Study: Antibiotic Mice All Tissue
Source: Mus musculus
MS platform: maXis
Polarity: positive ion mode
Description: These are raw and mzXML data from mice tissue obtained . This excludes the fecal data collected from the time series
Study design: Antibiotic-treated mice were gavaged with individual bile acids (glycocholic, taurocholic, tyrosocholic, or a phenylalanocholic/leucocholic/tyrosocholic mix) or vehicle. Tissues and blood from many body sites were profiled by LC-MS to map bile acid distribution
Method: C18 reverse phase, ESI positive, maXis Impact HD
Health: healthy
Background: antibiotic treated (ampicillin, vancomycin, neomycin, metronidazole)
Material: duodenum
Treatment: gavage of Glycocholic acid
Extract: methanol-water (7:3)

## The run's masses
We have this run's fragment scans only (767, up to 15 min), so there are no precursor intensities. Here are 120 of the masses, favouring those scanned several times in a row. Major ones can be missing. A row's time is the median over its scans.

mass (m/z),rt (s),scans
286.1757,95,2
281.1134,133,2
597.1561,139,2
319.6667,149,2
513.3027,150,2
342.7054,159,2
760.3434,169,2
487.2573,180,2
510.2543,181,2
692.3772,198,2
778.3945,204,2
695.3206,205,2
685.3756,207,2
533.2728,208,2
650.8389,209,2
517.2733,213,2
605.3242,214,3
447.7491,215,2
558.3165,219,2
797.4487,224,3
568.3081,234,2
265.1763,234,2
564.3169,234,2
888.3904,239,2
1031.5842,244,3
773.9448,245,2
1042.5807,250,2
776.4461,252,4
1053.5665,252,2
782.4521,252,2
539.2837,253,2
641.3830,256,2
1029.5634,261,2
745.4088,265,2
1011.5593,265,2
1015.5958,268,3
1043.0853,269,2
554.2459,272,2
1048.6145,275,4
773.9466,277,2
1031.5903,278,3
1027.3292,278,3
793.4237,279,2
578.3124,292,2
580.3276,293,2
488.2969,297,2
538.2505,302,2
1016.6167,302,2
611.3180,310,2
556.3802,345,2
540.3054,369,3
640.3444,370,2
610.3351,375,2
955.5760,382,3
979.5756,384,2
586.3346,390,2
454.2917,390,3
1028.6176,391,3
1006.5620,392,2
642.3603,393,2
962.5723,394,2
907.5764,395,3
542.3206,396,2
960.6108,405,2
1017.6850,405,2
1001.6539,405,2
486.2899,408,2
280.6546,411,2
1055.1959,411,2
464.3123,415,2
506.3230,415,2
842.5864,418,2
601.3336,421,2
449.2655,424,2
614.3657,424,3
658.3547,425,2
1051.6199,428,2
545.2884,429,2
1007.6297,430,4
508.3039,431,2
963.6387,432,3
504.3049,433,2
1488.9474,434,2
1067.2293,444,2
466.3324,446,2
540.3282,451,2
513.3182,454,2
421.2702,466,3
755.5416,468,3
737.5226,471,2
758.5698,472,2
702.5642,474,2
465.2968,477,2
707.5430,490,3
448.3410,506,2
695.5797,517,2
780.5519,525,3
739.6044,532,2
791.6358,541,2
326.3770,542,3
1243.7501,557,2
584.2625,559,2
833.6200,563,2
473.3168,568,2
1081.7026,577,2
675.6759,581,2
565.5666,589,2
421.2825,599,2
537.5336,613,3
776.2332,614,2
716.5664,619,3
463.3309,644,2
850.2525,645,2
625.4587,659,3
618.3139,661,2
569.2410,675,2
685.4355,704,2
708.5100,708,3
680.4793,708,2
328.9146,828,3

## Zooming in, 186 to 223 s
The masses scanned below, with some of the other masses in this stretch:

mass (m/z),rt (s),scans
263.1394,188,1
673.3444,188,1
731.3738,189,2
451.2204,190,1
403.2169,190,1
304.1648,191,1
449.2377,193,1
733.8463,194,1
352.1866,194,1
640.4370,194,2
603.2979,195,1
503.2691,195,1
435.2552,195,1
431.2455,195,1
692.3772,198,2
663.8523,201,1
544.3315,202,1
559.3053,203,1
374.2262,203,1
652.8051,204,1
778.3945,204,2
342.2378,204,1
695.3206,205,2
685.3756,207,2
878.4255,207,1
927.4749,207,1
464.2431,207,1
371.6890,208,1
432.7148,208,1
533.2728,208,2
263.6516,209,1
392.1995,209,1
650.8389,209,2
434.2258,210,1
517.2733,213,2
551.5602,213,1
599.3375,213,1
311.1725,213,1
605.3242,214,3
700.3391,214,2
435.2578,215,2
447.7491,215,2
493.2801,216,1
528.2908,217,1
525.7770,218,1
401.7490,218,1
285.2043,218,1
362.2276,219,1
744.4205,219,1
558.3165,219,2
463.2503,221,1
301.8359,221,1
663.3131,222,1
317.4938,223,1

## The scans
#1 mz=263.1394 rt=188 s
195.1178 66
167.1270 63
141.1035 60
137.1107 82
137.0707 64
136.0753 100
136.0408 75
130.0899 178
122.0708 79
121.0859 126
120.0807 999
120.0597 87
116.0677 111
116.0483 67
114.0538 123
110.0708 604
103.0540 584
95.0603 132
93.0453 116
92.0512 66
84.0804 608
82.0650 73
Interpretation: Likely formula C14H18N2O3 ([M+H]+, ion C14H19N2O3+). Class: Carboxylic acids and derivatives.
Peak formulas, by exact mass:
- 82.0650 C5H8N+ (C9H11NO3 lost)
- 84.0804 C5H10N+ (C9H9NO3 lost)
- 93.0453 C5H5N2+ (C9H14O3 lost)
- 95.0603 C5H7N2+ (C9H12O3 lost)
- 103.0540 C8H7+ (C6H12N2O3 lost)
- 114.0538 C5H8NO2+ (C9H11NO lost)
- 116.0483 C8H6N+ (C6H13NO3 lost)
- 120.0807 C8H10N+ (C6H9NO3 lost)
- 136.0753 C8H10NO+ (C6H9NO2 lost)
- 137.0707 C7H9N2O+ (C7H10O2 lost)

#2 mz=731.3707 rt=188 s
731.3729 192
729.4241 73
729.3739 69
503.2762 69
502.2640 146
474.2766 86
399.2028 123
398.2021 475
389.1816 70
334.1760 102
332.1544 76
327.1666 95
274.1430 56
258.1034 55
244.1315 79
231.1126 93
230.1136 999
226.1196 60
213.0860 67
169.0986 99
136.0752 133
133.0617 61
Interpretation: Tentative composition C34H51N8O10+.
Peak formulas, by exact mass:
- 136.0752 C8H10NO+
- 213.0860 C9H13N2O4+
- 231.1126 C13H15N2O2+
- 244.1315 C15H18NO2+
- 274.1430 C16H20NO3+
- 731.3729 C34H51N8O10+ precursor

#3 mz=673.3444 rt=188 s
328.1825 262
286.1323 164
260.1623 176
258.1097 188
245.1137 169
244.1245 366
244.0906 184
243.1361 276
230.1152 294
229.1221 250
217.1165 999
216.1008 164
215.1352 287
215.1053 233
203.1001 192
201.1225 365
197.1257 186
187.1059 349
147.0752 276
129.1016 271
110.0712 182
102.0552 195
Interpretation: Low-mass fragments fit 147.0752 C5H11N2O3+, 102.0552 C4H8NO2+.

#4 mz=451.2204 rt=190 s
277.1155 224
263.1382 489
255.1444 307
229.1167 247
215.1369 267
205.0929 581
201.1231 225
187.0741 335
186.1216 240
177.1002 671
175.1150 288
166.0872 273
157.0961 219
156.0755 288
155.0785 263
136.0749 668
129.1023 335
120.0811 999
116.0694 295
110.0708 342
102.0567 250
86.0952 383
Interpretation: Tentative composition C21H31N4O7+. A better scan would help confirm this.
Peak formulas, by exact mass:
- 86.0952 C5H12N+
- 110.0708 C5H8N3+
- 116.0694 C5H10NO2+
- 120.0811 C8H10N+
- 129.1023 C6H13N2O+
- 136.0749 C8H10NO+
- 156.0755 C6H10N3O2+
- 157.0961 C7H13N2O2+
- 187.0741 C12H11O2+
- 201.1231 C9H17N2O3+
- 205.0929 C6H13N4O4+
- 229.1167 C10H17N2O4+
- 263.1382 C14H19N2O3+ (C7H12N2O4 lost)

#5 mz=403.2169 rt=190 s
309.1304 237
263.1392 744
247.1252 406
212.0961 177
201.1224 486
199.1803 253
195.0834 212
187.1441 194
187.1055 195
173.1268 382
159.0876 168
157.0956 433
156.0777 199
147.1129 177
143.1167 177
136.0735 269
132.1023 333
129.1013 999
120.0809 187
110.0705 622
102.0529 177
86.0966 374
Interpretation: Low-mass fragments fit 132.1023 C6H14NO2+, 120.0809 C8H10N+, 110.0705 C5H8N3+, 86.0966 C5H12N+. Commonly read as 120.0809 (phenylalanine immonium), 110.0705 (histidine immonium), 86.0966 (leucine or isoleucine immonium), though other structures fit.

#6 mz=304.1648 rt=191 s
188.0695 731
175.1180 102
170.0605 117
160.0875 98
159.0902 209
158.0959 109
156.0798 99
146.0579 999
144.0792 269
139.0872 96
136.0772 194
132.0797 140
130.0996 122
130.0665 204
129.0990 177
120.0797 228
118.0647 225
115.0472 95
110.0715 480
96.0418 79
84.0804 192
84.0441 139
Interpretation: The ion is C16H22N3O3+. Class: Carboxylic acids and derivatives.
Peak formulas, by exact mass:
- 84.0441 C4H6NO+
- 84.0804 C5H10N+
- 110.0715 C5H8N3+ (C11H14O3 lost)
- 118.0647 C8H8N+ (C8H14N2O3 lost)
- 120.0797 C8H10N+ (C8H12N2O3 lost)
- 132.0797 C9H10N+ (C7H12N2O3 lost)
- 139.0872 C7H11N2O+ (C9H11NO2 lost)
- 156.0798 C11H10N+ (C5H12N2O3 lost)
- 158.0959 C11H12N+ (C5H10N2O3 lost)
- 159.0902 C10H11N2+ (C6H11NO3 lost)
- 170.0605 C11H8NO+ (C5H14N2O2 lost)
- 188.0695 C11H10NO2+ (C5H12N2O lost)

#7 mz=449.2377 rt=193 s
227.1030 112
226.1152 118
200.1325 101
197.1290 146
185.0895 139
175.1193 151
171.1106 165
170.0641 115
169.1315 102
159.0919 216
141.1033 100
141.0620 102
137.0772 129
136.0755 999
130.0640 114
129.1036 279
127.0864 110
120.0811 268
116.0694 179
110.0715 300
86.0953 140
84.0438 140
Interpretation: Low-mass fragments fit 130.0640 C9H8N+, 120.0811 C8H10N+, 116.0694 C5H10NO2+, 86.0953 C5H12N+, 84.0438 C4H6NO+. Commonly read as 120.0811 (phenylalanine immonium), though other structures fit.

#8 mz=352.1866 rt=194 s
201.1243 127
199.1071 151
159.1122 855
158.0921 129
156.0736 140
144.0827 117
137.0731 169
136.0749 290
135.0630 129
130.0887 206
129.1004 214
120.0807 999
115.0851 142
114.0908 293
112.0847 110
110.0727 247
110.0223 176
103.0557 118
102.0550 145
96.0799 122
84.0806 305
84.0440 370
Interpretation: [M+H]+ of C17H25N3O5; a weak lead is Val-Ser-Phe, CC(C)C(N)C(=O)NC(CO)C(=O)NC(Cc1ccccc1)C(=O)O or something close to it. A better scan would help confirm this.
Peak formulas, by exact mass:
- 84.0440 C4H6NO+
- 84.0806 C5H10N+
- 96.0799 C6H10N+
- 102.0550 C4H8NO2+
- 110.0223 C5H4NO2+
- 114.0908 C6H12NO+
- 120.0807 C8H10N+
- 136.0749 C8H10NO+
- 158.0921 C6H12N3O2+ (C11H14O3 lost)
- 159.1122 C7H15N2O2+ (C10H11NO3 lost)
- 199.1071 C9H15N2O3+ (C8H11NO2 lost)
- 201.1243 C12H15N3+•

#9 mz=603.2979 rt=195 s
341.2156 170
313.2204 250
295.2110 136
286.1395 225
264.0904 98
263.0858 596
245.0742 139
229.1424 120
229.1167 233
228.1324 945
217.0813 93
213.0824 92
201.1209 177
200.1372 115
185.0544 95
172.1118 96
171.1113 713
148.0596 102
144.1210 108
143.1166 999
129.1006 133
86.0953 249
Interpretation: Low-mass fragments fit 86.0953 C5H12N+. Commonly read as 86.0953 (leucine or isoleucine immonium), though other structures fit.

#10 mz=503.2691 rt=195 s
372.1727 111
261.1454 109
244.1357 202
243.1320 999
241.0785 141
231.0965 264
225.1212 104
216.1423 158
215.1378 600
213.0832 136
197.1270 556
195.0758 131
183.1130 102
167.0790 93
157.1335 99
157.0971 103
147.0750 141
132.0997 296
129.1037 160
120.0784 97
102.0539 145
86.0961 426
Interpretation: [M+H]+ of C22H38N4O9; a weak lead is CC(C)CC(N)C(=O)NC(CCC(=O)O)C(=O)NC(CCC(=O)O)C(=O)NC(CC(C)C)C(=O)O or something close to it. Class: Polypeptides.
Peak formulas, by exact mass:
- 86.0961 C5H12N+
- 102.0539 C4H8NO2+
- 147.0750 C5H11N2O3+
- 157.0971 C7H13N2O2+
- 157.1335 C8H17N2O+
- 183.1130 C9H15N2O2+
- 195.0758 C9H11N2O3+
- 197.1270 C10H17N2O2+
- 213.0832 C4H13N4O6+
- 215.1378 C10H19N2O3+
- 231.0965 C9H15N2O5+
- 243.1320 C11H19N2O4+
- 261.1454 C11H21N2O5+
Candidates for C22H38N4O9 [M+H]+, with the chance of each:
- CC(C)CC(N)C(=O)NC(CCC(=O)O)C(=O)NC(CCC(=O)O)C(=O)NC(CC(C)C)C(=O)O 0.33
- none of these 0.67

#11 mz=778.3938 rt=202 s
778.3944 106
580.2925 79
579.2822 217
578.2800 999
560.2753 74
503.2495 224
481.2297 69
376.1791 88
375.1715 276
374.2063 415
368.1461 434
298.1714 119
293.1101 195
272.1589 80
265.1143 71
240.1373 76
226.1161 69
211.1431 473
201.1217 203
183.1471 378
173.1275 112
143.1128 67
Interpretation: Likely formula C36H55N7O12 ([M+H]+, ion C36H56N7O12+). Class: Polypeptides.
Peak formulas, by exact mass:
- 173.1275 C8H17N2O2+
- 211.1431 C11H19N2O2+
- 240.1373 C16H18NO+
- 265.1143 C8H17N4O6+
- 272.1589 C12H22N3O4+
- 298.1714 C9H24N5O6+
- 778.3944 C36H56N7O12+ precursor

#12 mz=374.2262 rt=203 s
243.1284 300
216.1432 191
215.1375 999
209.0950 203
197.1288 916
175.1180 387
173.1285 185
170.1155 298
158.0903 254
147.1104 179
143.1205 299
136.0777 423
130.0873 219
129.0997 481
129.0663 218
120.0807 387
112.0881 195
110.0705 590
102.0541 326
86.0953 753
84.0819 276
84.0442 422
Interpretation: Tentative composition C17H32N3O6+.
Peak formulas, by exact mass:
- 84.0442 C4H6NO+
- 86.0953 C5H12N+
- 102.0541 C4H8NO2+
- 110.0705 C5H8N3+
- 120.0807 C8H10N+
- 129.0663 C5H9N2O2+
- 173.1285 C8H17N2O2+
- 197.1288 C10H17N2O2+ (C7H15NO4 lost)
- 215.1375 C10H19N2O3+ (C7H13NO3 lost)

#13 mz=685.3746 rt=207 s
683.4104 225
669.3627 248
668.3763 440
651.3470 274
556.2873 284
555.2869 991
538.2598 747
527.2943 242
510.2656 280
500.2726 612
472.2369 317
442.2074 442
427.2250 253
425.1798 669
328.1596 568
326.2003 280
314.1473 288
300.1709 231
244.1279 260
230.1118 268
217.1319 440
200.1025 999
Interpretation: Unassigned.

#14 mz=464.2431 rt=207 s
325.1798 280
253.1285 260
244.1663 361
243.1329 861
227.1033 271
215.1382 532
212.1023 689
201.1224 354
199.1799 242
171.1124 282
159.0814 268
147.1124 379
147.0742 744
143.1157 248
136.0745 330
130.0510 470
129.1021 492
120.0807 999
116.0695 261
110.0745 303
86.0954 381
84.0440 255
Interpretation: Low-mass fragments fit 147.1124 C6H15N2O2+, 129.1021 C6H13N2O+, 120.0807 C8H10N+, 116.0695 C5H10NO2+, 86.0954 C5H12N+, 84.0440 C4H6NO+. Commonly read as 120.0807 (phenylalanine immonium), 86.0954 (leucine or isoleucine immonium), 84.0440 (glutamate or glutamine fragment), though other structures fit.

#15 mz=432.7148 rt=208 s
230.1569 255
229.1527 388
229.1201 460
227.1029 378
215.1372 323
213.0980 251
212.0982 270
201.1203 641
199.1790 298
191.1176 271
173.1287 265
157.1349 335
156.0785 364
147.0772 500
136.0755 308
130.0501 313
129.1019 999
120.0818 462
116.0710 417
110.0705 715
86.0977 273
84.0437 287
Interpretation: Low-mass fragments fit 130.0501 C5H8NO3+, 116.0710 C5H10NO2+, 110.0705 C5H8N3+, 84.0437 C4H6NO+. Commonly read as 110.0705 (histidine immonium), 84.0437 (glutamate or glutamine fragment), though other structures fit.

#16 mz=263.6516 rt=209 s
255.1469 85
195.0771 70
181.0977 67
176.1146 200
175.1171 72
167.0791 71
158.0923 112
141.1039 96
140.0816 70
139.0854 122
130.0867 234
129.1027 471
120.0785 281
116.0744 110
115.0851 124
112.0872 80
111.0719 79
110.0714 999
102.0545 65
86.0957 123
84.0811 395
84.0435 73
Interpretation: Unassigned.

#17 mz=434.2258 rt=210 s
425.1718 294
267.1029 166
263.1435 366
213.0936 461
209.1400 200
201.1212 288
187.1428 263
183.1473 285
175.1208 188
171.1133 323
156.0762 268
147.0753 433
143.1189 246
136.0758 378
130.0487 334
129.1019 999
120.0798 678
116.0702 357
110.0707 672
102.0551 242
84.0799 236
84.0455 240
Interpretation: Low-mass fragments fit 147.0753 C5H11N2O3+, 136.0758 C8H10NO+, 130.0487 C5H8NO3+, 120.0798 C8H10N+, 116.0702 C5H10NO2+, 110.0707 C5H8N3+, 102.0551 C4H8NO2+, 84.0799 C5H10N+. Commonly read as 136.0758 (tyrosine immonium), 120.0798 (phenylalanine immonium), 110.0707 (histidine immonium), though other structures fit.

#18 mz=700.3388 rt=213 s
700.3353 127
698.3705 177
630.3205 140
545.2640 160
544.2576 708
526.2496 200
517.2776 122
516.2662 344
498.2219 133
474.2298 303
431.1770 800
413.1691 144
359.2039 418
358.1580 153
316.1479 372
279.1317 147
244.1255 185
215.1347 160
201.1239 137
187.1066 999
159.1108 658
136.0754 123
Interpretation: Best formula C38H43F2N7O4 as [M+H]+; not identified further.
Peak formulas, by exact mass:
- 136.0754 C8H10NO+
- 187.1066 C8H15N2O3+
- 201.1239 C9H17N2O3+
- 215.1347 C11H17F2N2+
- 244.1255 C11H16F2N3O+
- 700.3353 C38H44F2N7O4+ precursor

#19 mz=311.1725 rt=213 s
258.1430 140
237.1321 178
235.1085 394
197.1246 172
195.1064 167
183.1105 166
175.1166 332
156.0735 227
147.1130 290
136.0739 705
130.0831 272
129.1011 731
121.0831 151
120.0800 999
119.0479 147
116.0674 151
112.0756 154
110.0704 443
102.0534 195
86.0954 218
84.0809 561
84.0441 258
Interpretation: Low-mass fragments fit 120.0800 C8H10N+, 110.0704 C5H8N3+, 86.0954 C5H12N+, 84.0809 C5H10N+, 84.0441 C4H6NO+. Commonly read as 120.0800 (phenylalanine immonium), 110.0704 (histidine immonium), 86.0954 (leucine or isoleucine immonium), though other structures fit.

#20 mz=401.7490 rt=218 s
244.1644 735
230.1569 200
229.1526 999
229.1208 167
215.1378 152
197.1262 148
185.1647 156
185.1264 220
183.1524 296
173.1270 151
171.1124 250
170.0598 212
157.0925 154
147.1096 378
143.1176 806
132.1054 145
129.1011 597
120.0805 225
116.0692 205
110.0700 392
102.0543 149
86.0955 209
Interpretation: Low-mass fragments fit 120.0805 C8H10N+, 102.0543 C4H8NO2+, 86.0955 C5H12N+. Commonly read as 120.0805 (phenylalanine immonium), 86.0955 (leucine or isoleucine immonium), though other structures fit.

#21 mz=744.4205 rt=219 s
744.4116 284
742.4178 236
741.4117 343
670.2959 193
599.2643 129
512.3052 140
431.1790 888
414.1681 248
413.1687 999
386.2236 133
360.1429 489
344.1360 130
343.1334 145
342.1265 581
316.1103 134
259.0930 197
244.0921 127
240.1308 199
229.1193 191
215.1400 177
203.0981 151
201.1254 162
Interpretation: Unassigned.

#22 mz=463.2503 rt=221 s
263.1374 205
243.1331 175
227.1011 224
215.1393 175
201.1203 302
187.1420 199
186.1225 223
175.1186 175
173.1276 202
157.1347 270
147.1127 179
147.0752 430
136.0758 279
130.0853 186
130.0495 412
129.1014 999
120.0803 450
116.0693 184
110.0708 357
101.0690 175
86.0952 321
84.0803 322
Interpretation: Low-mass fragments fit 147.0752 C5H11N2O3+, 136.0758 C8H10NO+, 130.0495 C5H8NO3+, 120.0803 C8H10N+, 116.0693 C5H10NO2+, 86.0952 C5H12N+, 84.0803 C5H10N+. Commonly read as 136.0758 (tyrosine immonium), 120.0803 (phenylalanine immonium), 86.0952 (leucine or isoleucine immonium), though other structures fit.

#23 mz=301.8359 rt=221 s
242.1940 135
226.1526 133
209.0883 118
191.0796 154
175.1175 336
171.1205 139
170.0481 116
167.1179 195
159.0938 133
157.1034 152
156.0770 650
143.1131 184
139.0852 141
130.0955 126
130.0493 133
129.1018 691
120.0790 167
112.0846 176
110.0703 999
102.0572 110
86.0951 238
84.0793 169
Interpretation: No annotation.

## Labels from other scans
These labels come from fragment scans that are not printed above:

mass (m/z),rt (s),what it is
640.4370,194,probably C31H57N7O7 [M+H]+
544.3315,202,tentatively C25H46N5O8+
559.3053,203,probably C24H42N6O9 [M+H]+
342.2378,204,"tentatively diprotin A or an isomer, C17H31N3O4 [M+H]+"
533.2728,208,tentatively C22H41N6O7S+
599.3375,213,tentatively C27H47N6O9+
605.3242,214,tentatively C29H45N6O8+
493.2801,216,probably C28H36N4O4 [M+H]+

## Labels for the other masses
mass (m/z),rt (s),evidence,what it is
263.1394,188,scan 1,probably C14H18N2O3 [M+H]+
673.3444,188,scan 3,not assigned
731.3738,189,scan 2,tentatively C34H51N8O10+
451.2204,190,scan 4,tentatively C21H31N4O7+
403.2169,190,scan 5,not assigned
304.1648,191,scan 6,C16H22N3O3+
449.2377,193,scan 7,not assigned
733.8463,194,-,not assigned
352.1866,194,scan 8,"tentatively Val-Ser-Phe or an isomer, C17H25N3O5 [M+H]+"
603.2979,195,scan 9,not assigned
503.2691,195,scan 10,"tentatively CC(C)CC(N)C(=O)NC(CCC(=O)O)C(=O)NC(CCC(=O)O)C(=O)NC(CC(C)C)C(=O)O or an isomer, C22H38N4O9 [M+H]+"
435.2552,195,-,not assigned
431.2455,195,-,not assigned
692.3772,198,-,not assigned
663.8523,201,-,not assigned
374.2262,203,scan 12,tentatively C17H32N3O6+
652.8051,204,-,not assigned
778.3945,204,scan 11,probably C36H55N7O12 [M+H]+
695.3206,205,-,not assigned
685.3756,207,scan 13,not assigned
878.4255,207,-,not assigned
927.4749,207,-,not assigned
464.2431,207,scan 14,not assigned
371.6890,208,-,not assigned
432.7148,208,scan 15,not assigned
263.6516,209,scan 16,not assigned
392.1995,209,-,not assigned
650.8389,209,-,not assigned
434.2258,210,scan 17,not assigned
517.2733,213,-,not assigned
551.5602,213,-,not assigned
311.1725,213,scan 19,not assigned
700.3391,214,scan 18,probably C38H43F2N7O4 [M+H]+
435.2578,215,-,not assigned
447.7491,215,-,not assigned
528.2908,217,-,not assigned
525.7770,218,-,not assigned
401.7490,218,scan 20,not assigned
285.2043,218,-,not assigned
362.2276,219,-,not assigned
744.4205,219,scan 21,not assigned
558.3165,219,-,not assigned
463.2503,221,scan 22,not assigned
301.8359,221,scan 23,not assigned
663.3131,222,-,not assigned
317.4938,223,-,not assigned